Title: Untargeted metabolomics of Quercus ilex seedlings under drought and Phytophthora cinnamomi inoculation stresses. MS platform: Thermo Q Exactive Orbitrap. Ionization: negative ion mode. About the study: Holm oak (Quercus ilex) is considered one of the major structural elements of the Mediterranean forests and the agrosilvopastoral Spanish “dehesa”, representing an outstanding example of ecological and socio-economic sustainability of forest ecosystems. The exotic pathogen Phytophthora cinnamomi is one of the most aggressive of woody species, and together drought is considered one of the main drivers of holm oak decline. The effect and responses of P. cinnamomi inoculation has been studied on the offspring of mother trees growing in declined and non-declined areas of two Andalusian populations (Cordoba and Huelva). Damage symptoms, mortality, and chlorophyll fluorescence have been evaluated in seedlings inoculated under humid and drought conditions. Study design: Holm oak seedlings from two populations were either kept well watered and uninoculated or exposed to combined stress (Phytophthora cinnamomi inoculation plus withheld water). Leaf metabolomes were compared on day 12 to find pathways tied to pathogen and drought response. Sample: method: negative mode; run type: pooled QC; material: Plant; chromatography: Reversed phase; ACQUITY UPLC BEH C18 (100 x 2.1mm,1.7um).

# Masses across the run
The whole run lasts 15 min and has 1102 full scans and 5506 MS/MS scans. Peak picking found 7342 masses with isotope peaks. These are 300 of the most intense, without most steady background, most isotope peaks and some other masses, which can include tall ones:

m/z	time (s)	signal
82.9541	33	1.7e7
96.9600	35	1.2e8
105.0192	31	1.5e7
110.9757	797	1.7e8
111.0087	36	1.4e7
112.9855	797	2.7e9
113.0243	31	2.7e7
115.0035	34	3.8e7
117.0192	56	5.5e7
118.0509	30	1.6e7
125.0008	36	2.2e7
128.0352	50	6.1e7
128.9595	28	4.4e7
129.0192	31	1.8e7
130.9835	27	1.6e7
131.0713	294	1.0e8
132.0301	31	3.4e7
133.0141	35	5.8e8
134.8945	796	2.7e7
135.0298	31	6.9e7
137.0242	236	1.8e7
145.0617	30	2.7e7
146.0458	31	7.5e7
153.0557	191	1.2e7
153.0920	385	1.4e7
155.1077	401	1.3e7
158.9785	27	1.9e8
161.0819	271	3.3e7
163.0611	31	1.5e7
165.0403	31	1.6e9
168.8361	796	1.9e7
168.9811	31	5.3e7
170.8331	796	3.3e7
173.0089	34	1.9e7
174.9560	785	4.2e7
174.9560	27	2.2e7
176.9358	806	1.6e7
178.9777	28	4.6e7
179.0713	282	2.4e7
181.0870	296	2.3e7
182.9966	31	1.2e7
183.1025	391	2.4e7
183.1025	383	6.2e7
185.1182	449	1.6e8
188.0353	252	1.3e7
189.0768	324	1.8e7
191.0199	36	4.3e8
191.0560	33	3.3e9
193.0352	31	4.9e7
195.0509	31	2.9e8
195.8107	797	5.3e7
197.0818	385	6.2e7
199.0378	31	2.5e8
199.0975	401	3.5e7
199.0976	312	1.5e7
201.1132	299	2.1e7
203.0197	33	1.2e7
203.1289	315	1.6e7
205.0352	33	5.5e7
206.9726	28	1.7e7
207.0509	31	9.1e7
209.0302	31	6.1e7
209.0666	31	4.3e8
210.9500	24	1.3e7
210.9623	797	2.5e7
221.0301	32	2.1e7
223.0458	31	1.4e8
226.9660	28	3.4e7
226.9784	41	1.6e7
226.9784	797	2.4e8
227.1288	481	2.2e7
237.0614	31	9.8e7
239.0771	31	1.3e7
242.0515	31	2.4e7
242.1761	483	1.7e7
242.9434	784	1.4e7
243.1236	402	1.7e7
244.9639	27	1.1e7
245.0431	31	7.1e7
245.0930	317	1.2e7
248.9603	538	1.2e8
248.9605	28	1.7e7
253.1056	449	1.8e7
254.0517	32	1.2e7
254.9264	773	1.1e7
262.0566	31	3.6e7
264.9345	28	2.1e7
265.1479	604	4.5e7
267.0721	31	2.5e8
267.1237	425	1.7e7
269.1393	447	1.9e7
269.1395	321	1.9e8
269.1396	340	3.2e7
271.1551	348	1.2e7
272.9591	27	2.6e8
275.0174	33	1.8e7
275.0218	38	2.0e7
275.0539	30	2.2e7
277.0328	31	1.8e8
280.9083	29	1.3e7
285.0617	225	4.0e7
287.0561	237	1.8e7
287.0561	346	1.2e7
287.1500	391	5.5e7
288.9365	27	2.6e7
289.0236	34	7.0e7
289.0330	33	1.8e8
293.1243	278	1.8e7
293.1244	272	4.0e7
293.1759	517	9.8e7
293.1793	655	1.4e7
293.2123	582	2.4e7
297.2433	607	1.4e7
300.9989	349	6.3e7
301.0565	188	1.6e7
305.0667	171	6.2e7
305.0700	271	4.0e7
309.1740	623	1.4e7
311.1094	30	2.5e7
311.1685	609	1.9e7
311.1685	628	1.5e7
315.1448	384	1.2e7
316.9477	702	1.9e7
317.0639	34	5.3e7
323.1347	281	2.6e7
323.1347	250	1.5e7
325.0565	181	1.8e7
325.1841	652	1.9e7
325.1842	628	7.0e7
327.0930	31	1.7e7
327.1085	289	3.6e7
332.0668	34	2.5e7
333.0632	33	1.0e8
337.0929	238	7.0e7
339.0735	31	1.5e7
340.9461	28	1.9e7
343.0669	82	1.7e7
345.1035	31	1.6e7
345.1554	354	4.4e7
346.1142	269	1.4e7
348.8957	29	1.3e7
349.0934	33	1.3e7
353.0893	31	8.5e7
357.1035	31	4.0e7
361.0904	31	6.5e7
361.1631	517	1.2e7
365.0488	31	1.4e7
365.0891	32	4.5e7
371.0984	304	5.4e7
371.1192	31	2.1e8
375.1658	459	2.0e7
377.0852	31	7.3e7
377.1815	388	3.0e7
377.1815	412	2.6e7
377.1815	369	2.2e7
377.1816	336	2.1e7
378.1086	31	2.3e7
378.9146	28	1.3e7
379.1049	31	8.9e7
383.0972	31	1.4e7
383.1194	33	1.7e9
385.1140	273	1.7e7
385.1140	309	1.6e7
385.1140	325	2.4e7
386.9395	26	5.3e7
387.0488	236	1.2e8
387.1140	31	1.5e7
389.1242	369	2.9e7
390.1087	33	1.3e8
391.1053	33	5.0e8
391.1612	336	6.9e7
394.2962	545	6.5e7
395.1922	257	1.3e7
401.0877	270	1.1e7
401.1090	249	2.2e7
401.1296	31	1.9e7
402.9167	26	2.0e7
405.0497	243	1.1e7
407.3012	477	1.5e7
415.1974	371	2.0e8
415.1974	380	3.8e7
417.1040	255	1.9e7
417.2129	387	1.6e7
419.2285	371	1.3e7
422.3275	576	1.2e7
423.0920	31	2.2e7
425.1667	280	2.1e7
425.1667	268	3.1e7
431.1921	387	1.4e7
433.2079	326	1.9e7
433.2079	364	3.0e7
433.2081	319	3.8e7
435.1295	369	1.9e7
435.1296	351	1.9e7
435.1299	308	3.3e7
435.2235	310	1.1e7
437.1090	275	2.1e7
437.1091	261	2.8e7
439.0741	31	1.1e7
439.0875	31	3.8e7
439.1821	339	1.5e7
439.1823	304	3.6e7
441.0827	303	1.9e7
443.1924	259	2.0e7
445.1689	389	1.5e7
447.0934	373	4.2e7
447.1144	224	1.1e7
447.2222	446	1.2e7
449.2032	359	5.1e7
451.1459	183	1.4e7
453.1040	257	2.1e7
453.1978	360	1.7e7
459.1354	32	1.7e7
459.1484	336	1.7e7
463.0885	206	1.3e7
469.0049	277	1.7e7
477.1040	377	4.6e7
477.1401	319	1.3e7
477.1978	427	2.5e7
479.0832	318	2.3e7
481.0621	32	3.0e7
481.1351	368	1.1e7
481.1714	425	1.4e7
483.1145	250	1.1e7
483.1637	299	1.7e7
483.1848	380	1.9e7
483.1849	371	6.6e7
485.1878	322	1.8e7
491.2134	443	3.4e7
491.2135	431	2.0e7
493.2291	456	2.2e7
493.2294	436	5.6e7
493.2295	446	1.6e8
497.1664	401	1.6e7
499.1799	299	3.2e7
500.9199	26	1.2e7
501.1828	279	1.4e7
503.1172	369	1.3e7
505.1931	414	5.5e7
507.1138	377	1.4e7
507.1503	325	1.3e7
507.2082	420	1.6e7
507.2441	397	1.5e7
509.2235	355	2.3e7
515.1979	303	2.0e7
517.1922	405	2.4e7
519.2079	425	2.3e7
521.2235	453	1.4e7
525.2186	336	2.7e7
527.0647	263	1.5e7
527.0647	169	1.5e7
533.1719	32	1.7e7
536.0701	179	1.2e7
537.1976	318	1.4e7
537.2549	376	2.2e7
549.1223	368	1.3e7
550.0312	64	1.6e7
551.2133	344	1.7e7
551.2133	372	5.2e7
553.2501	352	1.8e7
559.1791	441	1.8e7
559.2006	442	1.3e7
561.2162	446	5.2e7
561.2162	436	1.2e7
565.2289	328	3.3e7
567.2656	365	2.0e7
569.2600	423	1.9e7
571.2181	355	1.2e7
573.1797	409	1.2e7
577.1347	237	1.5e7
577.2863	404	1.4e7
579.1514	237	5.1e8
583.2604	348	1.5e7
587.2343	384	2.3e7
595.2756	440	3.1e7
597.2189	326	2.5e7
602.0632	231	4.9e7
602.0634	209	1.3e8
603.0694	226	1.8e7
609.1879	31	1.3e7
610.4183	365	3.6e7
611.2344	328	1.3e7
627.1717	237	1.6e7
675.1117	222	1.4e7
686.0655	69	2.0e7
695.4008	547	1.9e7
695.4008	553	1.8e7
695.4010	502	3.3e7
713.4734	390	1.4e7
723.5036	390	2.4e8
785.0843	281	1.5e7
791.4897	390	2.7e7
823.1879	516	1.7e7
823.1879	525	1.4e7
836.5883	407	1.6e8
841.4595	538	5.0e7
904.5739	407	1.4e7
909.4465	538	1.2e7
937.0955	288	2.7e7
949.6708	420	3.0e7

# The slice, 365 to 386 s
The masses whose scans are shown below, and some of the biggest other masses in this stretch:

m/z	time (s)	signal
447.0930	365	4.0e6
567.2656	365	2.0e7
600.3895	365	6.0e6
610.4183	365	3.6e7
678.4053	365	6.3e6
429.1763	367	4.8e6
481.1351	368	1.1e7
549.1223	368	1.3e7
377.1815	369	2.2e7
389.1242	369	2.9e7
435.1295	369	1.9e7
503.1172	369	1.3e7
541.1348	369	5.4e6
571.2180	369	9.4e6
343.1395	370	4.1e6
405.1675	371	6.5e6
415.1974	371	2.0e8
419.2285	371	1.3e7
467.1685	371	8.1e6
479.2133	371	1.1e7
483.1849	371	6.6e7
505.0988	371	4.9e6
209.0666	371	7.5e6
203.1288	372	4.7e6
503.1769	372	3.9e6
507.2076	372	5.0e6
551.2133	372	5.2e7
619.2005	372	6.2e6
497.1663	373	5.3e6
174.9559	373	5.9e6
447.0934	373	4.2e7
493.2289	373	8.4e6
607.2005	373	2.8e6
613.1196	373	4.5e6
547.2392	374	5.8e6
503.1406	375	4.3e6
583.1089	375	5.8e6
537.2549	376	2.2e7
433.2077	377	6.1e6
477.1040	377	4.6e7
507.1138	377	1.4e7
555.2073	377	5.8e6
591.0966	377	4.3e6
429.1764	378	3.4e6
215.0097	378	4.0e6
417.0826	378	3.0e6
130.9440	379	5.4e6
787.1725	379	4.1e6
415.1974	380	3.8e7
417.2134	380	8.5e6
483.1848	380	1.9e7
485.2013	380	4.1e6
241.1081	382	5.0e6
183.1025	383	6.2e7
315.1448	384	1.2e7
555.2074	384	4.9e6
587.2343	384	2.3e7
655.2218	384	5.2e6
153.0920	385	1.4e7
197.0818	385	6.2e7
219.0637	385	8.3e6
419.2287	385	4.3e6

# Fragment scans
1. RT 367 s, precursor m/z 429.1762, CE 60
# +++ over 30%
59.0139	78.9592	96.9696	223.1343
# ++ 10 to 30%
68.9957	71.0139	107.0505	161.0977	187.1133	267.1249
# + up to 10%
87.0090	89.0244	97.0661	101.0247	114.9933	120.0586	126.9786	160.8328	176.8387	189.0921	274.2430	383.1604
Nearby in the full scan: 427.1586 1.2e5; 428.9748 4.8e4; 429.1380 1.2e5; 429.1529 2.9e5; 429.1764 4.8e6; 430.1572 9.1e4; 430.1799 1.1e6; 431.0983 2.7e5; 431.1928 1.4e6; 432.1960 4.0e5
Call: Ion C20H29O10-, likely [M-H]- of C20H30O10; structure open.
Fragment ions:
  59.0139: C2H3O2-
  71.0139: C3H3O2-
  87.0090: C3H3O3-
  89.0244: C3H5O3-
  101.0247: C4H5O3-
  107.0505: C7H7O-
  161.0977: C11H13O-
  187.1133: C13H15O-
  189.0921: C12H13O2-
  223.1343: C13H19O3-
  267.1249: C14H19O5- loss of C6H10O5

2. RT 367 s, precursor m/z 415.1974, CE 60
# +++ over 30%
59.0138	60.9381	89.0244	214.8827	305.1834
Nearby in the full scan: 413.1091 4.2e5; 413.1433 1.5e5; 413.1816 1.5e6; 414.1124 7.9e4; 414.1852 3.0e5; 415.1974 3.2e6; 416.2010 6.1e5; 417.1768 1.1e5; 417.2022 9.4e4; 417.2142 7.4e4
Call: Tentative composition C20H31O9-. A better scan would help confirm this.

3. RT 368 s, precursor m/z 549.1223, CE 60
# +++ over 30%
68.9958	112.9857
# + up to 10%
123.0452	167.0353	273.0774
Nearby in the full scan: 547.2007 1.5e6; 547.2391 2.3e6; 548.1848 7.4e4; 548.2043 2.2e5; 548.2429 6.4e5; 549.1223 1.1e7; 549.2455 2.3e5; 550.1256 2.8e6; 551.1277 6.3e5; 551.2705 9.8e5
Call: Tentative composition C23H26NaO14-. Another ion of the same compound would help confirm this.
Fragment ions:
  68.9958: CH2NaO2-
  112.9857: C2H2NaO4-
  273.0774: C15H13O5-

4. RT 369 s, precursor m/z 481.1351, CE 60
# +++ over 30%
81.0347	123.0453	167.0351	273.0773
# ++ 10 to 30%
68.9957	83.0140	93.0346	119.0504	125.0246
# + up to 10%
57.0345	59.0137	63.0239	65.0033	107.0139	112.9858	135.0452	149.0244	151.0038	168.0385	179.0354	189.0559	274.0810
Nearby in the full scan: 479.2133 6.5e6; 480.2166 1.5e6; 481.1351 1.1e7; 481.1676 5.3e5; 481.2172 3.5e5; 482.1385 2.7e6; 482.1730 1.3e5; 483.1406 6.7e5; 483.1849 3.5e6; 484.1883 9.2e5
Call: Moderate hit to Phloridzin, O=C(CCc1ccc(O)cc1)c1c(O)cc(O)cc1OC1OC(CO)C(O)C(O)C1O; C21H24O10 as [M+HCOO]-. The formula is firmer than the structure. The spectrum does not separate it from Trilobatin (O=C(CCc1ccc(O)cc1)c1c(O)cc(OC2OC(CO)C(O)C(O)C2O)cc1O). Belongs to Phenylpropanoids and polyketides > Flavonoids.
Fragment ions:
  57.0345: C3H5O-
  59.0137: C2H3O2-
  63.0239: C5H3-
  65.0033: C4HO-
  81.0347: C5H5O-
  83.0140: C4H3O2-
  93.0346: C6H5O-
  119.0504: C8H7O-
  123.0453: C7H7O2-
  125.0246: C6H5O3-
  135.0452: C8H7O2-
  149.0244: C8H5O3-
  167.0351: C8H7O4-
  179.0354: C9H7O4-
  189.0559: C11H9O3-
  273.0773: C15H13O5-

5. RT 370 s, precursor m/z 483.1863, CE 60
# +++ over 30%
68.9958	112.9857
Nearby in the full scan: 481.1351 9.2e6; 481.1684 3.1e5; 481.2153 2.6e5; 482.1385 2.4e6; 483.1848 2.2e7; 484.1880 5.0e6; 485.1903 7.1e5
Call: Comes out with scan 2, and the two masses fit one molecule, C19H30O7, as [M+HCOO]- there and [M+HCOO+HCOONa]- here. So this ion is probably C21H32NaO11-.
Fragment ions:
  68.9958: CH2NaO2-
  112.9857: C2H2NaO4-

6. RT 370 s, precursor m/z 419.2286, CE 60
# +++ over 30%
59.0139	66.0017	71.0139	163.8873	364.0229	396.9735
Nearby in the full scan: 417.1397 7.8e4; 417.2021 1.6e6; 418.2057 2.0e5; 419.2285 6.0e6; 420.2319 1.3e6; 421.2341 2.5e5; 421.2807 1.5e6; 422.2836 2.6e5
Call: Tentative composition C20H35O9-. Some main peaks are unassigned, so the spectrum may be mixed.

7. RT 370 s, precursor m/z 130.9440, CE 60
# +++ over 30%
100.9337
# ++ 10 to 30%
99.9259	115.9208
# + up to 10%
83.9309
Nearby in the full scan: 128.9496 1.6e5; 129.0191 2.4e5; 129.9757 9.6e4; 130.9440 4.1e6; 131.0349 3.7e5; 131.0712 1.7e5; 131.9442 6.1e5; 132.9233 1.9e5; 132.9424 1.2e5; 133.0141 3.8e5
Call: Reads as inorganic or metal-containing ion.

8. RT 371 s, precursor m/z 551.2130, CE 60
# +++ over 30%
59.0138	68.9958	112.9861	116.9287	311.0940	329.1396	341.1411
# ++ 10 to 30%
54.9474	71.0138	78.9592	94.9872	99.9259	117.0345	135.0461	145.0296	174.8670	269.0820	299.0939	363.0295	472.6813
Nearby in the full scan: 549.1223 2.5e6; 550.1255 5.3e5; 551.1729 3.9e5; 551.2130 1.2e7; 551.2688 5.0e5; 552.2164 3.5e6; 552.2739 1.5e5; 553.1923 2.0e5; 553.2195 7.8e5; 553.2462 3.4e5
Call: Composition C27H35O12-; not identified further.

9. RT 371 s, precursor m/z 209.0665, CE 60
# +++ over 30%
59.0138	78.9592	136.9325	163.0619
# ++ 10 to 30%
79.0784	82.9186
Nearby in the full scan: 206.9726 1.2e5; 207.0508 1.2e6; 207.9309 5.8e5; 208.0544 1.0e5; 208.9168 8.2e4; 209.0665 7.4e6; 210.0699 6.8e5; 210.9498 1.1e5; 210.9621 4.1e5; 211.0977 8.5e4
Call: Composition C7H13O7-; not identified further. Some main peaks are unassigned, so the spectrum may be mixed.

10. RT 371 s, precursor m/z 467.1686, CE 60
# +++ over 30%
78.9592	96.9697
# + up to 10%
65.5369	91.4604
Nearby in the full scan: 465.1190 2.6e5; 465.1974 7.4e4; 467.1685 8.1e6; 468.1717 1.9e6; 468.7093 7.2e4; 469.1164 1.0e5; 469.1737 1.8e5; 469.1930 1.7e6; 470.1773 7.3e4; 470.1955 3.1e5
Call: Tentative composition C19H32O11P-.
Fragment ions:
  78.9592: O3P-
  96.9697: H2O4P-

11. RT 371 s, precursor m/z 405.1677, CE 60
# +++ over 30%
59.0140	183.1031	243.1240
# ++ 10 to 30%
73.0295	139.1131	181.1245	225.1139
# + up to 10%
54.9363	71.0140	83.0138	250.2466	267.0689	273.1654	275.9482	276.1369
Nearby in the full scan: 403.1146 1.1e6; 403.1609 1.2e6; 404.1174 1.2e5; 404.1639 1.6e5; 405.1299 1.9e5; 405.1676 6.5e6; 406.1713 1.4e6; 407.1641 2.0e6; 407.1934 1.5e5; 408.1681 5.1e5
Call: Comes out with scan 2, and together they fit one molecule, C19H30O7, as [M+HCOO]- there and [M+Cl]- here. Going by this scan only: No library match. Formula: undetermined. Low-mass fragments fit 139.1131 C9H15O-, 83.0138 C4H3O2-, 73.0295 C3H5O2-, 71.0140 C3H3O2-, 59.0140 C2H3O2-.

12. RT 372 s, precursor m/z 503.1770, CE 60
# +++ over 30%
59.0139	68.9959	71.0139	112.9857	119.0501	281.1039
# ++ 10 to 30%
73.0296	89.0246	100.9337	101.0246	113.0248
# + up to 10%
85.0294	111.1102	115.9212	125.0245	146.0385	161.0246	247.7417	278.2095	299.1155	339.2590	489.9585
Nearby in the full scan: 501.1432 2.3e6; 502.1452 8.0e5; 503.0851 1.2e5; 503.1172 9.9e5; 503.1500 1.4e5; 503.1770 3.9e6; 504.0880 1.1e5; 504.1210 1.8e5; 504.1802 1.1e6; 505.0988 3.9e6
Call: Composition C22H31O13-; not identified further.
Fragment ions:
  59.0139: C2H3O2-
  71.0139: C3H3O2-
  73.0296: C3H5O2-
  85.0294: C4H5O2-
  89.0246: C3H5O3-
  101.0246: C4H5O3-
  113.0248: C5H5O3-
  119.0501: C8H7O-
  125.0245: C6H5O3-
  161.0246: C9H5O3-
  281.1039: C14H17O6-

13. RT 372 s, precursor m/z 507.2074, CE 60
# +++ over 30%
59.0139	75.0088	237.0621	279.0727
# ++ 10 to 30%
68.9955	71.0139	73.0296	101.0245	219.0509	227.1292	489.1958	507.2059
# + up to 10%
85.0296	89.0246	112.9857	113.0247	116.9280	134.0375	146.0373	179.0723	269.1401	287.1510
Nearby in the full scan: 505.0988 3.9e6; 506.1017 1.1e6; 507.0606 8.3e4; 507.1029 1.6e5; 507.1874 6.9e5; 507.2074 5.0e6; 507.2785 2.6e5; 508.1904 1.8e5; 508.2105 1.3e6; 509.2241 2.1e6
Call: Tentative composition C22H35O13-.
Fragment ions:
  59.0139: C2H3O2-
  71.0139: C3H3O2-
  73.0296: C3H5O2-
  75.0088: C2H3O3-
  85.0296: C4H5O2-
  89.0246: C3H5O3-
  101.0245: C4H5O3-
  113.0247: C5H5O3-
  179.0723: C10H11O3-
  219.0509: C8H11O7-
  227.1292: C12H19O4-
  237.0621: C8H13O8-
  269.1401: C14H21O5-
  279.0727: C10H15O9-
  287.1510: C14H23O6-
  507.2059: precursor

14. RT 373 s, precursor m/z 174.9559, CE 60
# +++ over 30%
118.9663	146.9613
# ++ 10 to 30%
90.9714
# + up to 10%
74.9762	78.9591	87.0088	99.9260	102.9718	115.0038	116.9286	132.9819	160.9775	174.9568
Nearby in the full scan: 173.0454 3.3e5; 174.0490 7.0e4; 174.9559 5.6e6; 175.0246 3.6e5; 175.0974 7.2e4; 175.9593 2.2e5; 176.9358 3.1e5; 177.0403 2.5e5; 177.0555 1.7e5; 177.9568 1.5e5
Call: Probably not a sample metabolite as such: calcium adduct ion, CaC3H3O6-.

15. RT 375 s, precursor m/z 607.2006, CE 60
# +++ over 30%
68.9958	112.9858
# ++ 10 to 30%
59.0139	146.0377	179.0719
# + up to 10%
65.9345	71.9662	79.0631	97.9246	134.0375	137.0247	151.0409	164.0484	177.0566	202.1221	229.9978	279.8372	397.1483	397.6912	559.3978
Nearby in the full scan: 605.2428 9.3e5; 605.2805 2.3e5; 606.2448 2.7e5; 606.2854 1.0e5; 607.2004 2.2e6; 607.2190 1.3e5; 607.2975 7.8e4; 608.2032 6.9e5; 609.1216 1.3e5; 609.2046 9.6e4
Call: Tentative composition C27H36NaO14-. Another ion of the same compound would help confirm this.
Fragment ions:
  59.0139: C2H3O2-
  68.9958: CH2NaO2-
  112.9858: C2H2NaO4-
  146.0377: C9H6O2-•
  151.0409: C8H7O3-
  179.0719: C10H11O3-
  397.1483: C17H26NaO9-

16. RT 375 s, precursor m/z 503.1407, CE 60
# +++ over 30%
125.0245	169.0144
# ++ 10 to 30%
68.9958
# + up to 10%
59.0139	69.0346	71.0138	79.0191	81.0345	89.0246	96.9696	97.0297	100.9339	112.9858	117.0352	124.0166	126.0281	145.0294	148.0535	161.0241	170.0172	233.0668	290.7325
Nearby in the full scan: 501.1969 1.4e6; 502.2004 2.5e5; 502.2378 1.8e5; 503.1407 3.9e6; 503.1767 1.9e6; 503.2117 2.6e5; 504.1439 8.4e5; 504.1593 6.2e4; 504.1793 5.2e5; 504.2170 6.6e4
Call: Ion C21H27O14-, likely [M-H]- of C21H28O14; structure open.
Fragment ions:
  59.0139: C2H3O2-
  69.0346: C4H5O-
  71.0138: C3H3O2-
  81.0345: C5H5O-
  89.0246: C3H5O3-
  97.0297: C5H5O2-
  125.0245: C6H5O3-
  169.0144: C7H5O5-

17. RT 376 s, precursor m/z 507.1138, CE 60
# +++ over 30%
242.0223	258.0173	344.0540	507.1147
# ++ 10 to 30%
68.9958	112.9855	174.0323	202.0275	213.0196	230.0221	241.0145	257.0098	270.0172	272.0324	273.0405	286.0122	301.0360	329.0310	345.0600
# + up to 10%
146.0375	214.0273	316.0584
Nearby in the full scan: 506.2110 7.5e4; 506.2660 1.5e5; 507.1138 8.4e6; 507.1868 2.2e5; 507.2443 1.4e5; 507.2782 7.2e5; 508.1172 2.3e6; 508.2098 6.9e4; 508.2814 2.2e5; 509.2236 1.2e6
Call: Tentatively Syringetin-3-O-glucoside, COc1cc(-c2oc3cc(O)cc(O)c3c(=O)c2OC2OC(CO)C(O)C(O)C2O)cc(OC)c1O or a related isomer (C23H24O13, [M-H]-). Class: Flavonoids.
Fragment ions:
  174.0323: C10H6O3-•
  202.0275: C11H6O4-•
  272.0324: C14H8O6-•
  273.0405: C14H9O6-
  301.0360: C15H9O7-
  329.0310: C16H9O8- loss of C7H14O5
  344.0540: C17H12O8-•
  507.1147: precursor
Candidates for C23H24O13 [M-H]-, with the chance of each:
  Syringetin-3-O-glucoside, COc1cc(-c2oc3cc(O)cc(O)c3c(=O)c2OC2OC(CO)C(O)C(O)C2O)cc(OC)c1O: 20%
  none of these: 80%

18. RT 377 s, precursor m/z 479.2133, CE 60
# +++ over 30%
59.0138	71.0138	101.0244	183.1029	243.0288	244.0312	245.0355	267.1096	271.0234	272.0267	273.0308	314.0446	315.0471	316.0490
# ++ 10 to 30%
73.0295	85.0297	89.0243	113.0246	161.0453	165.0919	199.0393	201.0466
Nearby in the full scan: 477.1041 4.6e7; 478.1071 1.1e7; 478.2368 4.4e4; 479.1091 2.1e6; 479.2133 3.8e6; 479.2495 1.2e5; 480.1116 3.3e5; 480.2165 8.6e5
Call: Composition C21H35O12-; not identified further. A better scan would help confirm this.

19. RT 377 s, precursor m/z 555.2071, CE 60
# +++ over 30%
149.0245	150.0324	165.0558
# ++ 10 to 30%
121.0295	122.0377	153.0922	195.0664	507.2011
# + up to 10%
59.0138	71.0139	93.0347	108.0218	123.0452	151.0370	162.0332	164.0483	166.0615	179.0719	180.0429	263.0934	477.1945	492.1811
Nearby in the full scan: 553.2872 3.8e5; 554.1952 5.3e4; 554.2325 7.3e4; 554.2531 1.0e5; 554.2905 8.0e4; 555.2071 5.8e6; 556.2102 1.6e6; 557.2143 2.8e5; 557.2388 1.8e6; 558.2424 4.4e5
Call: Tentative composition C26H35O13-.
Fragment ions:
  59.0138: C2H3O2-
  71.0139: C3H3O2-
  93.0347: C6H5O-
  121.0295: C7H5O2-
  122.0377: C7H6O2-•
  149.0245: C8H5O3-
  150.0324: C8H6O3-•
  153.0922: C9H13O2-
  165.0558: C9H9O3-
  195.0664: C10H11O4-

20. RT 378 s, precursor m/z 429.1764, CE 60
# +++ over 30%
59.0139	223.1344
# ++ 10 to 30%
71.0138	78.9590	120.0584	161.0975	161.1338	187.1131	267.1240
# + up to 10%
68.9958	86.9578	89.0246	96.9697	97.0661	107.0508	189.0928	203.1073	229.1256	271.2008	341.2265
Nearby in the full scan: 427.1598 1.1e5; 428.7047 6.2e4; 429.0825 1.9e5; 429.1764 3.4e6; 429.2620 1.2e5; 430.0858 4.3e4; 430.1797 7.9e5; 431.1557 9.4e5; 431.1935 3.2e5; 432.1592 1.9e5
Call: Composition C20H29O10-; not identified further.
Fragment ions:
  59.0139: C2H3O2-
  71.0138: C3H3O2-
  89.0246: C3H5O3-
  97.0661: C6H9O-
  107.0508: C7H7O-
  120.0584: C8H8O-•
  161.0975: C11H13O-
  161.1338: C12H17-
  187.1131: C13H15O-
  189.0928: C12H13O2-
  203.1073: C13H15O2-
  223.1344: C13H19O3-
  267.1240: C14H19O5- loss of C6H10O5

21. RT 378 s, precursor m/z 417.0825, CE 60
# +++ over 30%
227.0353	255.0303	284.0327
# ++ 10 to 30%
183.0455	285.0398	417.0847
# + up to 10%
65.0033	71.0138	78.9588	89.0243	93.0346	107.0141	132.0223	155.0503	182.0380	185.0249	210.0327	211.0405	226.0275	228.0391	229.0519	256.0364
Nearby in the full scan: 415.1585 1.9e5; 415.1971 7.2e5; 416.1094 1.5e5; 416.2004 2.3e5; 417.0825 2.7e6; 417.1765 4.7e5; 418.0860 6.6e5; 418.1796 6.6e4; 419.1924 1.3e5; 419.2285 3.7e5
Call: Likely Juglanin, O=c1c(OC2OC(CO)C(O)C2O)c(-c2ccc(O)cc2)oc2cc(O)cc(O)c12 or a close isomer (C20H18O10, [M-H]-). Class: Flavonoids.
Fragment ions:
  89.0243: C3H5O3-
  183.0455: C12H7O2-
  211.0405: C13H7O3-
  227.0353: C13H7O4- loss of C7H10O6
  284.0327: C15H8O6-•
  285.0398: C15H9O6- loss of C5H8O4
  417.0847: precursor
Candidates for C20H18O10 [M-H]-, with the chance of each:
  Juglanin, O=c1c(OC2OC(CO)C(O)C2O)c(-c2ccc(O)cc2)oc2cc(O)cc(O)c12: 20%
  Kaempferol-3-O-arabinoside, O=c1c(OC2OCC(O)C(O)C2O)c(-c2ccc(O)cc2)oc2cc(O)cc(O)c12: 14%
  none of these: 66%

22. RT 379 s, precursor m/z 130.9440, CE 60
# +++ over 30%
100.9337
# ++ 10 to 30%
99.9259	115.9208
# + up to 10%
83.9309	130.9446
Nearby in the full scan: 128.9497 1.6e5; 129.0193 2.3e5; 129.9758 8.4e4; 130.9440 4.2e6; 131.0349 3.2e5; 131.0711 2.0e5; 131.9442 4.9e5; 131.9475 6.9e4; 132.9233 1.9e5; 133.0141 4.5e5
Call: Reads as inorganic or metal-containing ion.

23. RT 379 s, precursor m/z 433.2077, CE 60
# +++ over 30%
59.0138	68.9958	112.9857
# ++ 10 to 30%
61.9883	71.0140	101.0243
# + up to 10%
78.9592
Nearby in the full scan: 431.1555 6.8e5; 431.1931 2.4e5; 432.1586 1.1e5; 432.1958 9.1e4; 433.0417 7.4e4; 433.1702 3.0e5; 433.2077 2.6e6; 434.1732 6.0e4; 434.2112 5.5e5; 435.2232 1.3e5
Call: Composition C20H33O10-; not identified further. A better scan would help confirm this. Some main peaks are unassigned, so the spectrum may be mixed.

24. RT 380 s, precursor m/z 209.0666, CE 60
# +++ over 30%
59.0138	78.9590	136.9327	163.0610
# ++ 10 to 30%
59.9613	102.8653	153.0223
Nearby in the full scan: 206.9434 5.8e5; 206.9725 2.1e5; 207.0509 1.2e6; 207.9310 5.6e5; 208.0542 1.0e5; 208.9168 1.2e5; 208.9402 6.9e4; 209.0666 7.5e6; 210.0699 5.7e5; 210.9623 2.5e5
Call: Composition C7H13O7-; not identified further. Some main peaks are unassigned, so the spectrum may be mixed.

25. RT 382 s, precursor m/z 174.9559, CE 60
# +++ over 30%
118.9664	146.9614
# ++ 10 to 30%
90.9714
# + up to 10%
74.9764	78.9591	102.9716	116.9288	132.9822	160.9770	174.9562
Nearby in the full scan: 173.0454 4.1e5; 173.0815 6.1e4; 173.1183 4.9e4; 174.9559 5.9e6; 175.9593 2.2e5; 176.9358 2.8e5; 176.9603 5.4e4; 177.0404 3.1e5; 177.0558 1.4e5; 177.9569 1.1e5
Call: Probably not a sample metabolite as such: calcium adduct ion, CaC3H3O6-.

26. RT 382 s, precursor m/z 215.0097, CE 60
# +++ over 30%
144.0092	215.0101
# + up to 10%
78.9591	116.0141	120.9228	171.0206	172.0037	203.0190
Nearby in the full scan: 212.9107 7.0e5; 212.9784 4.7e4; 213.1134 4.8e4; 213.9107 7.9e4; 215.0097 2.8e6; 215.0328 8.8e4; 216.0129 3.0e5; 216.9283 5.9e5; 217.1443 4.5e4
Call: Ion C10H3N2O4-, likely [M-H]- of C10H4N2O4; structure open.
Candidates for C10H4N2O4 [M-H]-, with the chance of each:
  pyrrolo[3,4-f]isoindole-1,3,5,7-tetrone, O=c1[nH]c(=O)c2cc3c(=O)[nH]c(=O)c3cc12: 49%
  pyrrolo[3,4-e]isoindole-1,3,6,8-tetrone, O=c1[nH]c(=O)c2c1ccc1c(=O)[nH]c(=O)c12: 11%
  3,5-diiminofuro[3,4-f][2]benzofuran-1,7-dione, N=c1oc(=O)c2cc3c(=O)oc(=N)c3cc12: 4%
  none of these: 36%

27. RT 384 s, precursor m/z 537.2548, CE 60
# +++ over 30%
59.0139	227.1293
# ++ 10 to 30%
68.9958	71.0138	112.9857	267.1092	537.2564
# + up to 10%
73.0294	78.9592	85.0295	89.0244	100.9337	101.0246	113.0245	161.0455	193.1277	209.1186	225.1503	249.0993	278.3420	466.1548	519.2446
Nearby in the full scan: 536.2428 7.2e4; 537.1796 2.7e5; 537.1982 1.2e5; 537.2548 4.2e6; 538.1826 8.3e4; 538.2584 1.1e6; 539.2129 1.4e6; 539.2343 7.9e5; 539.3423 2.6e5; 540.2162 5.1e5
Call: Ion C24H41O13-, likely [M-H]- of C24H42O13; structure open.
Fragment ions:
  59.0139: C2H3O2-
  71.0138: C3H3O2-
  73.0294: C3H5O2-
  85.0295: C4H5O2-
  101.0246: C4H5O3-
  161.0455: C6H9O5-
  209.1186: C12H17O3-
  225.1503: C13H21O3-
  227.1293: C12H19O4-
  267.1092: C10H19O8-
  519.2446: C24H39O12- loss of H2O
  537.2564: precursor

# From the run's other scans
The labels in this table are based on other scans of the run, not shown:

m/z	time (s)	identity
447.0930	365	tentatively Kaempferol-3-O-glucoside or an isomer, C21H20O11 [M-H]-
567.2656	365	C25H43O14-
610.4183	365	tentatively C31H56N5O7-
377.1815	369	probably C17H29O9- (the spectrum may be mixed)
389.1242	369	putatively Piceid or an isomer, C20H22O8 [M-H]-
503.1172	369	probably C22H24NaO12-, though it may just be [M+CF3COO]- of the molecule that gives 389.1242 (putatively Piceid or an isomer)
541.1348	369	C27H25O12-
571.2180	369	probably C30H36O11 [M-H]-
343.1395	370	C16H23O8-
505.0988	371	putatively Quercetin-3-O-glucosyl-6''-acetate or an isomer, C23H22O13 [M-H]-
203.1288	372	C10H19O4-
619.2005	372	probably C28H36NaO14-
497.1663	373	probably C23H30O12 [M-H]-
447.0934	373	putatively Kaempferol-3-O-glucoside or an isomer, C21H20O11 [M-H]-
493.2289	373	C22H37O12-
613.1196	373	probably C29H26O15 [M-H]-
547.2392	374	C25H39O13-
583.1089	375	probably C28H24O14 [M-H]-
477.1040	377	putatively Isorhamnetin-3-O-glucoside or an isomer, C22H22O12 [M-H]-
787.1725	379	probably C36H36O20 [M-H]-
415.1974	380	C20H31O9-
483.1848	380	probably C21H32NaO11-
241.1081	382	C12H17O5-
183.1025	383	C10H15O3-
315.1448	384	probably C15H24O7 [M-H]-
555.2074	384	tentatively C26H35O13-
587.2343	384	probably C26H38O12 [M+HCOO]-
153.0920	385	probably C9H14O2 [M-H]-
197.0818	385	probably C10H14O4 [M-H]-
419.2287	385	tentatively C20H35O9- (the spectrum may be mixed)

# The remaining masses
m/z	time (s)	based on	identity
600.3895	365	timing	probably [M+Cl]- of the molecule that gives 610.4183 (tentatively C30H55N5O5)
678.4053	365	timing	probably [M+HCOO+HCOONa]- of the molecule that gives 610.4183 (tentatively C30H55N5O5)
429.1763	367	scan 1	probably C20H30O10 [M-H]-
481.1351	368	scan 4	tentatively Phloridzin or an isomer, C21H24O10 [M+HCOO]-
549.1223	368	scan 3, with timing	probably [M+HCOO+HCOONa]- of the molecule that gives 481.1351 (tentatively Phloridzin or an isomer)
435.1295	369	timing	probably [M+HCOO]- of the molecule that gives 389.1242 (putatively Piceid or an isomer)
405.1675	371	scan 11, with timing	probably [M+Cl]- of the molecule that gives 415.1974 (tentatively C19H30O7)
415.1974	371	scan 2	tentatively C20H31O9-, which with 405.1675 and 483.1849 fits [M+HCOO]- of C19H30O7
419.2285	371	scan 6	tentatively C20H35O9- (the spectrum may be mixed)
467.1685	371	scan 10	tentatively C19H32O11P-
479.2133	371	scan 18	probably C21H35O12-
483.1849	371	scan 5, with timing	probably [M+HCOO+HCOONa]- of the molecule that gives 415.1974 (tentatively C19H30O7)
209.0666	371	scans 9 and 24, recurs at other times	probably C7H13O7- (the spectrum may be mixed) (perhaps background, or a peak's tail)
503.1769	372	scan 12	C22H31O13-
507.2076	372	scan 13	tentatively C22H35O13-
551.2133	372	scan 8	probably C27H35O12-
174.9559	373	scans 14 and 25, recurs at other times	probably a calcium adduct ion (perhaps background, or a peak's tail)
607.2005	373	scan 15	tentatively C27H36NaO14-
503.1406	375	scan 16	probably C21H28O14 [M-H]-
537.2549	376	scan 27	probably C24H42O13 [M-H]-
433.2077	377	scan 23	probably C20H33O10- (the spectrum may be mixed)
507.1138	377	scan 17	tentatively Syringetin-3-O-glucoside or an isomer, C23H24O13 [M-H]-
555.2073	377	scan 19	tentatively C26H35O13-
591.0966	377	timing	probably [M+CF3COO]- of the molecule that gives 477.1040 (putatively Isorhamnetin-3-O-glucoside or an isomer)
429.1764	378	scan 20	C20H29O10-
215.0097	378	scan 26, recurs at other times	probably C10H4N2O4 [M-H]- (perhaps background, or a peak's tail)
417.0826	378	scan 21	likely Juglanin or an isomer, C20H18O10 [M-H]-
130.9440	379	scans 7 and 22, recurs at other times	probably an inorganic or metal-containing ion (perhaps background, or a peak's tail)
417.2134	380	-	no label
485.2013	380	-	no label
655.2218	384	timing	probably [M+HCOO+HCOONa]- of the molecule that gives 587.2343 (C26H38O12)
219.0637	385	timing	probably [M+Na-2H]- of the molecule that gives 197.0818 (C10H14O4)

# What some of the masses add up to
- At 365 s, 3 masses probably come from one molecule, C30H55N5O5: 610.4183 [M+HCOO]-, 600.3895 [M+Cl]- and 678.4053 [M+HCOO+HCOONa]-.
- At 368 s, 2 masses probably come from one molecule, tentatively Phloridzin or an isomer (C21H24O10): 481.1351 [M+HCOO]- and 549.1223 [M+HCOO+HCOONa]-.
- At 369 s, 2 masses probably come from one molecule, putatively Piceid or an isomer (C20H22O8): 389.1242 [M-H]- and 435.1295 [M+HCOO]-.
- At 371 s, 3 masses probably come from one molecule, C19H30O7: 415.1974 [M+HCOO]-, 405.1675 [M+Cl]- and 483.1849 [M+HCOO+HCOONa]-.
- At 377 s, 2 masses probably come from one molecule, putatively Isorhamnetin-3-O-glucoside or an isomer (C22H22O12): 477.1040 [M-H]- and 591.0966 [M+CF3COO]-.
- At 384 s, 2 masses probably come from one molecule, C26H38O12: 587.2343 [M+HCOO]- and 655.2218 [M+HCOO+HCOONa]-.
- At 385 s, 2 masses probably come from one molecule, C10H14O4: 197.0818 [M-H]- and 219.0637 [M+Na-2H]-.